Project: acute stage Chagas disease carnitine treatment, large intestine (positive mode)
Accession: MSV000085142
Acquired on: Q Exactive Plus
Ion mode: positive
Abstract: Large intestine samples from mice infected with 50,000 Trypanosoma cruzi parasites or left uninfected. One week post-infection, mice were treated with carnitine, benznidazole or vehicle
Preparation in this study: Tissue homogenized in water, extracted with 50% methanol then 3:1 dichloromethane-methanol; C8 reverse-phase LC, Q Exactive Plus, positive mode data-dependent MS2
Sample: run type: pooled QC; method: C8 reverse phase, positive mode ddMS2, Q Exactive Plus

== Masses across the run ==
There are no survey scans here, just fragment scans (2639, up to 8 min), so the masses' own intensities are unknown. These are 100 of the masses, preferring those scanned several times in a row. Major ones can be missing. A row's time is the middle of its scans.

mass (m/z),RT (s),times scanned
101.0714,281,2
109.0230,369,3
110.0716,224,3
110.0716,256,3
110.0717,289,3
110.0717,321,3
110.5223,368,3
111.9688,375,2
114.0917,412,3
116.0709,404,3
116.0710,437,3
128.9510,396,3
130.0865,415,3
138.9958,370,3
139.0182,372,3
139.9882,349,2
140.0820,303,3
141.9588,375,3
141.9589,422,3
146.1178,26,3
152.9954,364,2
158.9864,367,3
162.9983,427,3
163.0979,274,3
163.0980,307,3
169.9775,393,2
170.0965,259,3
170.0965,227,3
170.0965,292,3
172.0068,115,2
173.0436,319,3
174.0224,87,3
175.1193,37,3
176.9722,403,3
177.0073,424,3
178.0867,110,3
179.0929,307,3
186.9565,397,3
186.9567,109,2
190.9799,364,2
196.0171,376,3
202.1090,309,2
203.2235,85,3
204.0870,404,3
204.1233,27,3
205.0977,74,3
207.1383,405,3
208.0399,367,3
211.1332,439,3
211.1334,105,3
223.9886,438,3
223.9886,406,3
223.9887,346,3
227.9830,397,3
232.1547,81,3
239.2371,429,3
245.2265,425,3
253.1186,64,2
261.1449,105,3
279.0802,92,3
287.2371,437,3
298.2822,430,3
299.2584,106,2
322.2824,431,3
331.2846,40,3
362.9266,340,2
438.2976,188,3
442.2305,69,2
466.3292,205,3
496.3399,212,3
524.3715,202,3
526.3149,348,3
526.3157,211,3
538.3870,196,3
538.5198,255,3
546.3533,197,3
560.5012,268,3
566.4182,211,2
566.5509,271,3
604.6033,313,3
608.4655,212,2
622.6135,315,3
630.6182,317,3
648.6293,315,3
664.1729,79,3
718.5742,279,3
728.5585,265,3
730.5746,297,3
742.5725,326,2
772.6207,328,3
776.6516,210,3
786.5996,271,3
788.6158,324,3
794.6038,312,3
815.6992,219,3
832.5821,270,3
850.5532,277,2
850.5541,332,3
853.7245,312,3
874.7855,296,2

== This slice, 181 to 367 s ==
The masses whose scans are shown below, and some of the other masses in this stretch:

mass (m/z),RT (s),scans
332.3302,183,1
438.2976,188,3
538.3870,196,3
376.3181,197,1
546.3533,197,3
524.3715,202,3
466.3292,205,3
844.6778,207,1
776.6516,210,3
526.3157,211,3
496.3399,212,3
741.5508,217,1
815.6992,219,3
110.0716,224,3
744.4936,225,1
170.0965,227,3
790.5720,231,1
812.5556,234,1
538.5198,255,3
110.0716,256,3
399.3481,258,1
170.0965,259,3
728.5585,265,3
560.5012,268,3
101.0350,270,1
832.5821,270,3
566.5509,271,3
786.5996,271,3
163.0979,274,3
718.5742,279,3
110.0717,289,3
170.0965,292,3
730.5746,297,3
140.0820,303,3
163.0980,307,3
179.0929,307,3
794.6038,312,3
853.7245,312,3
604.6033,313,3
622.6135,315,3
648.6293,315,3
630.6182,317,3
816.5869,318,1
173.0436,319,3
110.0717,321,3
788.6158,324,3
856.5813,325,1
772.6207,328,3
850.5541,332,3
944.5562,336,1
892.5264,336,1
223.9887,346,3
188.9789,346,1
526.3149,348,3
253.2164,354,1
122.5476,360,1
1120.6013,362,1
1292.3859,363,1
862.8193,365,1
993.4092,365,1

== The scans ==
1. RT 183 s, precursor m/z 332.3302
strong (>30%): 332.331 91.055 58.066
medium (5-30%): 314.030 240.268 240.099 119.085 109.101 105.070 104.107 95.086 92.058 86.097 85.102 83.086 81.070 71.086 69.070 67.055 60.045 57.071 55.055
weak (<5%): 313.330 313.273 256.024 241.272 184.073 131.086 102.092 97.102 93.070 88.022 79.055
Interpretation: Likely Benzyl-dimethyl-tetradecylammonium, CCCCCCCCCCCCCC[N+](C)(C)Cc1ccccc1 or a close isomer (C23H42N, [M]+). Confidence 0.82. Class: Benzene and substituted derivatives.
Peak assignments:
55.055 = C4H7+
57.071 = C4H9+
58.066 = C3H8N+
67.055 = C5H7+
69.070 = C5H9+
71.086 = C5H11+
81.070 = C6H9+
83.086 = C6H11+
85.102 = C6H13+
86.097 = C5H12N+
91.055 = C7H7+
95.086 = C7H11+
97.102 = C7H13+
105.070 = C8H9+
109.101 = C8H13+
119.085 = C9H11+
240.268 = C16H34N+
332.331 = C23H42N+ (precursor)

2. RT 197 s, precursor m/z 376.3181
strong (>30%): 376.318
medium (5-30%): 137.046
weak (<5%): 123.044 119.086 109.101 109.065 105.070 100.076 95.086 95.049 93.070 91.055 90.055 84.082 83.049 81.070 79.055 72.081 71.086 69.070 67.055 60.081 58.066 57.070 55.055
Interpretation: Best ion formula, uncertain: C22H43NNaO2+. Another ion of the same compound would help confirm this. Confidence 0.80.
Peak assignments:
55.055 = C4H7+
57.070 = C4H9+
58.066 = C3H8N+
60.081 = C3H10N+
67.055 = C5H7+
69.070 = C5H9+
71.086 = C5H11+
72.081 = C4H10N+
79.055 = C6H7+
81.070 = C6H9+
83.049 = C5H7O+
84.082 = C5H10N+
90.055 = C3H8NO2+
91.055 = C7H7+
93.070 = C7H9+
95.049 = C6H7O+
95.086 = C7H11+
100.076 = C5H10NO+
105.070 = C8H9+
109.065 = C7H9O+
109.101 = C8H13+
119.086 = C9H11+
376.318 = C22H43NNaO2+ (precursor)

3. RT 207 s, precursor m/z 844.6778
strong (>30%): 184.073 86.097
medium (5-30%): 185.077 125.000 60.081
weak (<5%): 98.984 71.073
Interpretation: Low-mass fragments fit 86.097 C5H12N+, 60.081 C3H10N+. Formula: undetermined. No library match.

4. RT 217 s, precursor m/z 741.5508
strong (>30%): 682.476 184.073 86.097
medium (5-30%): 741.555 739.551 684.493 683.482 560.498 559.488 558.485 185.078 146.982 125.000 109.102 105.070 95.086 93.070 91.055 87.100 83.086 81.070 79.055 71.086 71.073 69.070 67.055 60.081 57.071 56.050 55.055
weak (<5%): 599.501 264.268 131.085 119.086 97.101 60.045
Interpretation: Best ion formula, uncertain: C39H79N2NaO7P+. Another ion of the same compound would help confirm this. Confidence 0.85.
Peak assignments:
55.055 = C4H7+
56.050 = C3H6N+
57.071 = C4H9+
60.045 = C2H6NO+
60.081 = C3H10N+
67.055 = C5H7+
69.070 = C5H9+
71.086 = C5H11+
79.055 = C6H7+
81.070 = C6H9+
83.086 = C6H11+
86.097 = C5H12N+
91.055 = C7H7+
93.070 = C7H9+
95.086 = C7H11+
97.101 = C7H13+
105.070 = C8H9+
109.102 = C8H13+
119.086 = C9H11+
131.085 = C10H11+
146.982 = C2H5NaO4P+
558.485 = C34H65NNaO3+
682.476 = C36H70NNaO7P+
684.493 = C36H72NNaO7P+

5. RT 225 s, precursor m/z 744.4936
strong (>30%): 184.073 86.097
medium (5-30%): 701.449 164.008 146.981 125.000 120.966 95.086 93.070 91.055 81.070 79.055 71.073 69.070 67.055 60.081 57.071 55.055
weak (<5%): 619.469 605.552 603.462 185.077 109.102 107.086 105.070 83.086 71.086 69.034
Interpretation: Best ion formula, uncertain: C41H72NNaO7P+. Confidence 0.54.
Peak assignments:
55.055 = C4H7+
57.071 = C4H9+
60.081 = C3H10N+
67.055 = C5H7+
69.070 = C5H9+
79.055 = C6H7+
81.070 = C6H9+
86.097 = C5H12N+
91.055 = C7H7+
93.070 = C7H9+
95.086 = C7H11+
146.981 = C2H5NaO4P+
164.008 = C2H8NNaO4P+

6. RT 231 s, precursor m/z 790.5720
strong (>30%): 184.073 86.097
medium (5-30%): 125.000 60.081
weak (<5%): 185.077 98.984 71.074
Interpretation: Lipid PC O-38:7 (C46H80NO7P, [M+H]+); chains and positions are not fixed. Confidence 0.94.
Peak assignments:
60.081 = C3H10N+
86.097 = C5H12N+
125.000 = C2H6O4P+
184.073 = C5H15NO4P+

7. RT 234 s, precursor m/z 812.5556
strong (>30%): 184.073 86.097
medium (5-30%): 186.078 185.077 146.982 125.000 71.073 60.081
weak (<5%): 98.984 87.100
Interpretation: Elutes with scan 6, and the two masses fit one molecule, C46H80NO7P, as [M+H]+ there and [M+Na]+ here. Going by this scan only: Low-mass fragments fit 86.097 C5H12N+, 60.081 C3H10N+. Formula: undetermined. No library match.

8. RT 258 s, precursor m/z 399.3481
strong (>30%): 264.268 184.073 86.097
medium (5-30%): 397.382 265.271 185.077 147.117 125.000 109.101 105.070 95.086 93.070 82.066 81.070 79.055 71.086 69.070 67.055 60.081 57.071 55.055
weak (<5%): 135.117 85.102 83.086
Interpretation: Low-mass fragments fit 147.117 C11H15+, 109.101 C8H13+, 105.070 C8H9+, 95.086 C7H11+, 93.070 C7H9+, 86.097 C5H12N+, 82.066 C5H8N+, 81.070 C6H9+, 79.055 C6H7+, 71.086 C5H11+, 69.070 C5H9+, 67.055 C5H7+, 60.081 C3H10N+, 57.071 C4H9+, 55.055 C4H7+. Formula: undetermined. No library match.

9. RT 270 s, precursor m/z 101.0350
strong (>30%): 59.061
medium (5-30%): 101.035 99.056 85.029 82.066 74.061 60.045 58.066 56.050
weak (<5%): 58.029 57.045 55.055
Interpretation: Likely formula C3H4N2O2 ([M+H]+, ion C3H5N2O2+). Much of the strong signal is not assigned to this ion.

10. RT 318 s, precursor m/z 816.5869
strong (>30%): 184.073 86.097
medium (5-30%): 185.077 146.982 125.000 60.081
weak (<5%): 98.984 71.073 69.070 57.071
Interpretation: Best ion formula, uncertain: C46H84NNaO7P+. Confidence 0.57. Class: Glycerophospholipids.
Peak assignments:
60.081 = C3H10N+
86.097 = C5H12N+
146.982 = C2H5NaO4P+

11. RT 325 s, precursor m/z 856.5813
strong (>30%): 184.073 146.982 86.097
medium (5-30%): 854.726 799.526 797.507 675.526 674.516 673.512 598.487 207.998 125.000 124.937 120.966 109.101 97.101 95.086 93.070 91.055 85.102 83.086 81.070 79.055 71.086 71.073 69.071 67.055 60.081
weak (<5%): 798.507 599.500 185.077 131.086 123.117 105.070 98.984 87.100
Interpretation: Best ion formula, uncertain: C48H84NNaO8P+. Confidence 0.90. Class: Glycerophospholipids. This scan alone may not settle the call.
Peak assignments:
60.081 = C3H10N+
67.055 = C5H7+
69.071 = C5H9+
71.086 = C5H11+
79.055 = C6H7+
81.070 = C6H9+
83.086 = C6H11+
85.102 = C6H13+
86.097 = C5H12N+
91.055 = C7H7+
93.070 = C7H9+
95.086 = C7H11+
97.101 = C7H13+
109.101 = C8H13+
146.982 = C2H5NaO4P+
207.998 = C3H8NNaO6P+
797.507 = C45H75NaO8P+
799.526 = C45H77NaO8P+

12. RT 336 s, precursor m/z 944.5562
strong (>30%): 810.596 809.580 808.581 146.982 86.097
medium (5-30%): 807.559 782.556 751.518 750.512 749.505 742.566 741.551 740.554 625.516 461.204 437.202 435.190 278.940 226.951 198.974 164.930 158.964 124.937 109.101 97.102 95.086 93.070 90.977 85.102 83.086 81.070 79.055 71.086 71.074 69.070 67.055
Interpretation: Low-mass fragments fit 109.101 C8H13+, 97.102 C7H13+, 95.086 C7H11+, 93.070 C7H9+, 86.097 C5H12N+, 85.102 C6H13+, 83.086 C6H11+, 81.070 C6H9+, 79.055 C6H7+, 71.086 C5H11+, 69.070 C5H9+, 67.055 C5H7+. Commonly read as 86.097 (leucine or isoleucine immonium), though other structures fit. Formula: undetermined. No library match.

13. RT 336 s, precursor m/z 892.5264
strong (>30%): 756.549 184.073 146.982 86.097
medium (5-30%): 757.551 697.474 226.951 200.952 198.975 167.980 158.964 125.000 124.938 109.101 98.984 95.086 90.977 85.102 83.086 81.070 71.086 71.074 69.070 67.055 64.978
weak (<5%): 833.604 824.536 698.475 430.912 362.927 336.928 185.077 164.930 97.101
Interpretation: Low-mass fragments fit 109.101 C8H13+, 95.086 C7H11+, 86.097 C5H12N+, 85.102 C6H13+, 83.086 C6H11+, 81.070 C6H9+, 71.086 C5H11+, 69.070 C5H9+, 67.055 C5H7+. Formula: undetermined. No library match.

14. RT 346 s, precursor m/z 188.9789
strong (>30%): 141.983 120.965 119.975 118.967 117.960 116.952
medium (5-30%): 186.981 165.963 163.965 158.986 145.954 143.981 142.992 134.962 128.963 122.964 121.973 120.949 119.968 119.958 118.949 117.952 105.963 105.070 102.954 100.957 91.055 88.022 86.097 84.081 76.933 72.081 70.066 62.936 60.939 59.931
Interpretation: Reads as inorganic or metal-containing ion. Confidence 0.80.

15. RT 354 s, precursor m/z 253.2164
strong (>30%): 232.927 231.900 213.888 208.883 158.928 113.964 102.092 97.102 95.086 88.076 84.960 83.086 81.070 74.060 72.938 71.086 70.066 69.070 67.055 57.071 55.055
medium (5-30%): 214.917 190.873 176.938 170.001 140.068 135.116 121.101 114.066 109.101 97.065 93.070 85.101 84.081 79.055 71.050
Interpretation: Low-mass fragments fit 135.116 C10H15+, 121.101 C9H13+, 109.101 C8H13+, 97.102 C7H13+, 97.065 C6H9O+, 95.086 C7H11+, 93.070 C7H9+, 85.101 C6H13+, 83.086 C6H11+, 81.070 C6H9+, 79.055 C6H7+, 71.086 C5H11+, 71.050 C4H7O+, 69.070 C5H9+, 67.055 C5H7+, 57.071 C4H9+, 55.055 C4H7+. Formula: undetermined. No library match.

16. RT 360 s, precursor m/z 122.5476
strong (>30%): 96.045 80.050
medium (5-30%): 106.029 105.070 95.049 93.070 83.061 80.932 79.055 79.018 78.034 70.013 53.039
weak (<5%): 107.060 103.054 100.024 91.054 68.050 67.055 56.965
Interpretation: Formula: undetermined. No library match.

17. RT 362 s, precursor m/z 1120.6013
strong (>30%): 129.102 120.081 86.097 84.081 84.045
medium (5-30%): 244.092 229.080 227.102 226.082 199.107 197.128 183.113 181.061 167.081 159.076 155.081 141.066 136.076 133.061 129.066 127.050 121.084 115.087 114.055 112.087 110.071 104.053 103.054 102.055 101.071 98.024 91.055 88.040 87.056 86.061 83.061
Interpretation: Low-mass fragments fit 159.076 C6H11N2O3+, 141.066 C6H9N2O2+, 129.066 C5H9N2O2+, 127.050 C5H7N2O2+, 120.081 C8H10N+, 115.087 C5H11N2O+, 114.055 C5H8NO2+, 112.087 C5H10N3+, 110.071 C5H8N3+, 103.054 C8H7+, 102.055 C4H8NO2+, 101.071 C4H9N2O+, 98.024 C4H4NO2+, 91.055 C7H7+, 88.040 C3H6NO2+, 87.056 C3H7N2O+, 86.097 C5H12N+, 86.061 C4H8NO+, 84.081 C5H10N+, 84.045 C4H6NO+, 83.061 C4H7N2+. Commonly read as 120.081 (phenylalanine immonium), 110.071 (histidine immonium), 86.097 (leucine or isoleucine immonium), though other structures fit. Formula: undetermined. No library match.

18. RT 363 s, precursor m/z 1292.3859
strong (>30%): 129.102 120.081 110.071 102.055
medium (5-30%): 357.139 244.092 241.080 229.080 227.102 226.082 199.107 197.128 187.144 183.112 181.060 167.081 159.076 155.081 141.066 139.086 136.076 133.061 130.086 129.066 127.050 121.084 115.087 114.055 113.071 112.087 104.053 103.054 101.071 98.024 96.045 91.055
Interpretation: Low-mass fragments fit 159.076 C6H11N2O3+, 141.066 C6H9N2O2+, 129.066 C5H9N2O2+, 127.050 C5H7N2O2+, 120.081 C8H10N+, 115.087 C5H11N2O+, 114.055 C5H8NO2+, 113.071 C5H9N2O+, 112.087 C5H10N3+, 110.071 C5H8N3+, 103.054 C8H7+, 102.055 C4H8NO2+, 101.071 C4H9N2O+, 98.024 C4H4NO2+, 96.045 C5H6NO+, 91.055 C7H7+. Commonly read as 120.081 (phenylalanine immonium), 110.071 (histidine immonium), though other structures fit. Formula: undetermined. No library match.

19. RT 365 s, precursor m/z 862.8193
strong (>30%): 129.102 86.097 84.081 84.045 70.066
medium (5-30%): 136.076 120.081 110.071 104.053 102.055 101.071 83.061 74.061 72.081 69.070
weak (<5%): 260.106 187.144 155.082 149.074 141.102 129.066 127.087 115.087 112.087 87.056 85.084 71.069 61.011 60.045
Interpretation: Low-mass fragments fit 120.081 C8H10N+, 110.071 C5H8N3+, 102.055 C4H8NO2+, 101.071 C4H9N2O+, 86.097 C5H12N+, 84.081 C5H10N+, 84.045 C4H6NO+, 83.061 C4H7N2+, 74.061 C3H8NO+, 72.081 C4H10N+, 70.066 C4H8N+, 69.070 C5H9+. Commonly read as 120.081 (phenylalanine immonium), 110.071 (histidine immonium), 86.097 (leucine or isoleucine immonium), though other structures fit. Formula: undetermined. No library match.

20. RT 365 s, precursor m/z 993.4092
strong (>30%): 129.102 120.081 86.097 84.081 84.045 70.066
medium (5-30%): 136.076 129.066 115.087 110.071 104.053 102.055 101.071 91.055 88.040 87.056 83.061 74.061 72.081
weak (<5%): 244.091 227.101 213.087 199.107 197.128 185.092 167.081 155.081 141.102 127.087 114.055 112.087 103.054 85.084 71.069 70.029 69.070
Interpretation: Low-mass fragments fit 129.066 C5H9N2O2+, 120.081 C8H10N+, 115.087 C5H11N2O+, 110.071 C5H8N3+, 102.055 C4H8NO2+, 101.071 C4H9N2O+, 91.055 C7H7+, 88.040 C3H6NO2+, 87.056 C3H7N2O+, 86.097 C5H12N+, 84.081 C5H10N+, 84.045 C4H6NO+, 83.061 C4H7N2+, 74.061 C3H8NO+, 72.081 C4H10N+, 70.066 C4H8N+. Commonly read as 120.081 (phenylalanine immonium), 110.071 (histidine immonium), 86.097 (leucine or isoleucine immonium), though other structures fit. Formula: undetermined. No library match.

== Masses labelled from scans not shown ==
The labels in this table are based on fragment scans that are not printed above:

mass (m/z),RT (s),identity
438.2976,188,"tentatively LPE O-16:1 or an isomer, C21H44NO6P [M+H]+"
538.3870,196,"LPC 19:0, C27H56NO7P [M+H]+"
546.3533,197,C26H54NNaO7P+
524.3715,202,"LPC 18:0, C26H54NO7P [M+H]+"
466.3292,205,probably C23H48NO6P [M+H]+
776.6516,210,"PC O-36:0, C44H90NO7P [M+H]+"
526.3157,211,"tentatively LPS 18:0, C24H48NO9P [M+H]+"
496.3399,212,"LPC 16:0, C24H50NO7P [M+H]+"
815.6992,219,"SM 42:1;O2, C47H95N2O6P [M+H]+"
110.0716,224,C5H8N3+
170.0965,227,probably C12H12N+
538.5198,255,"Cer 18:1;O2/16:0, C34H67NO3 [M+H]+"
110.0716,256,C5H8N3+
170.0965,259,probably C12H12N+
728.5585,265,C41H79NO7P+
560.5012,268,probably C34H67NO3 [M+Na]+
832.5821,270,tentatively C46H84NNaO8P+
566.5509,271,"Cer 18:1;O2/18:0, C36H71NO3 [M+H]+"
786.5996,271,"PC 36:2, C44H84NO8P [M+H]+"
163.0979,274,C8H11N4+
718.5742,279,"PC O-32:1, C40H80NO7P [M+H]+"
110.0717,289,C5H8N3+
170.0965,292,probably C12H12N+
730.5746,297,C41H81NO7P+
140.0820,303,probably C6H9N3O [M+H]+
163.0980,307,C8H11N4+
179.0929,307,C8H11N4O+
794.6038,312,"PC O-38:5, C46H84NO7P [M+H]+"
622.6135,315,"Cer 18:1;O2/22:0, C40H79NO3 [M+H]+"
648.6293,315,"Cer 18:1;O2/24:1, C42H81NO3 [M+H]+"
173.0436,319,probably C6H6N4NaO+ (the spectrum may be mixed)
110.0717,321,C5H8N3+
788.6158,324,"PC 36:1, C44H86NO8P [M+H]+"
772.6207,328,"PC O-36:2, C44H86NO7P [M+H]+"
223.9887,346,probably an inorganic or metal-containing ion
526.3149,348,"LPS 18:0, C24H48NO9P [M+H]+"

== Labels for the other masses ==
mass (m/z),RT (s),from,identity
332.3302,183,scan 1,"likely Benzyl-dimethyl-tetradecylammonium or an isomer, C23H42N [M]+, usually a lab contaminant"
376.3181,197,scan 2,tentatively C22H43NNaO2+
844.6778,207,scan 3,no label
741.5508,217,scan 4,tentatively C39H79N2NaO7P+
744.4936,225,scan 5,tentatively C41H72NNaO7P+
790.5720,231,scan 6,"PC O-38:7, C46H80NO7P [M+H]+"
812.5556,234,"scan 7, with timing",probably [M+Na]+ of the molecule that gives 790.5720 (PC O-38:7)
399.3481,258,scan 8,no label
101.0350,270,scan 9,probably C3H4N2O2 [M+H]+ (the spectrum may be mixed)
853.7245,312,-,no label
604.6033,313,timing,probably [M+H-H2O]+ of the molecule that gives 622.6135 (Cer 18:1;O2/22:0)
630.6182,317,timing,probably [M+H-H2O]+ of the molecule that gives 648.6293 (Cer 18:1;O2/24:1)
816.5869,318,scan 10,tentatively C46H84NNaO7P+
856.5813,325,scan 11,tentatively C48H84NNaO8P+
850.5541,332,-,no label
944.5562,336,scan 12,no label
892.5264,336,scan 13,no label
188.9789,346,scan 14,probably an inorganic or metal-containing ion
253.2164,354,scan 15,no label
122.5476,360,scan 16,no label
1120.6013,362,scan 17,no label
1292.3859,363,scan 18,no label
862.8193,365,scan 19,no label
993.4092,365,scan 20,no label

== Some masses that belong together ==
- At 231 s, 2 masses probably come from one molecule, PC O-38:7 (C46H80NO7P): 790.5720 [M+H]+ and 812.5556 [M+Na]+.
- At 315 s, 2 masses probably come from one molecule, Cer 18:1;O2/22:0 (C40H79NO3): 622.6135 [M+H]+ and 604.6033 [M+H-H2O]+.
- At 315 s, 2 masses probably come from one molecule, Cer 18:1;O2/24:1 (C42H81NO3): 648.6293 [M+H]+ and 630.6182 [M+H-H2O]+.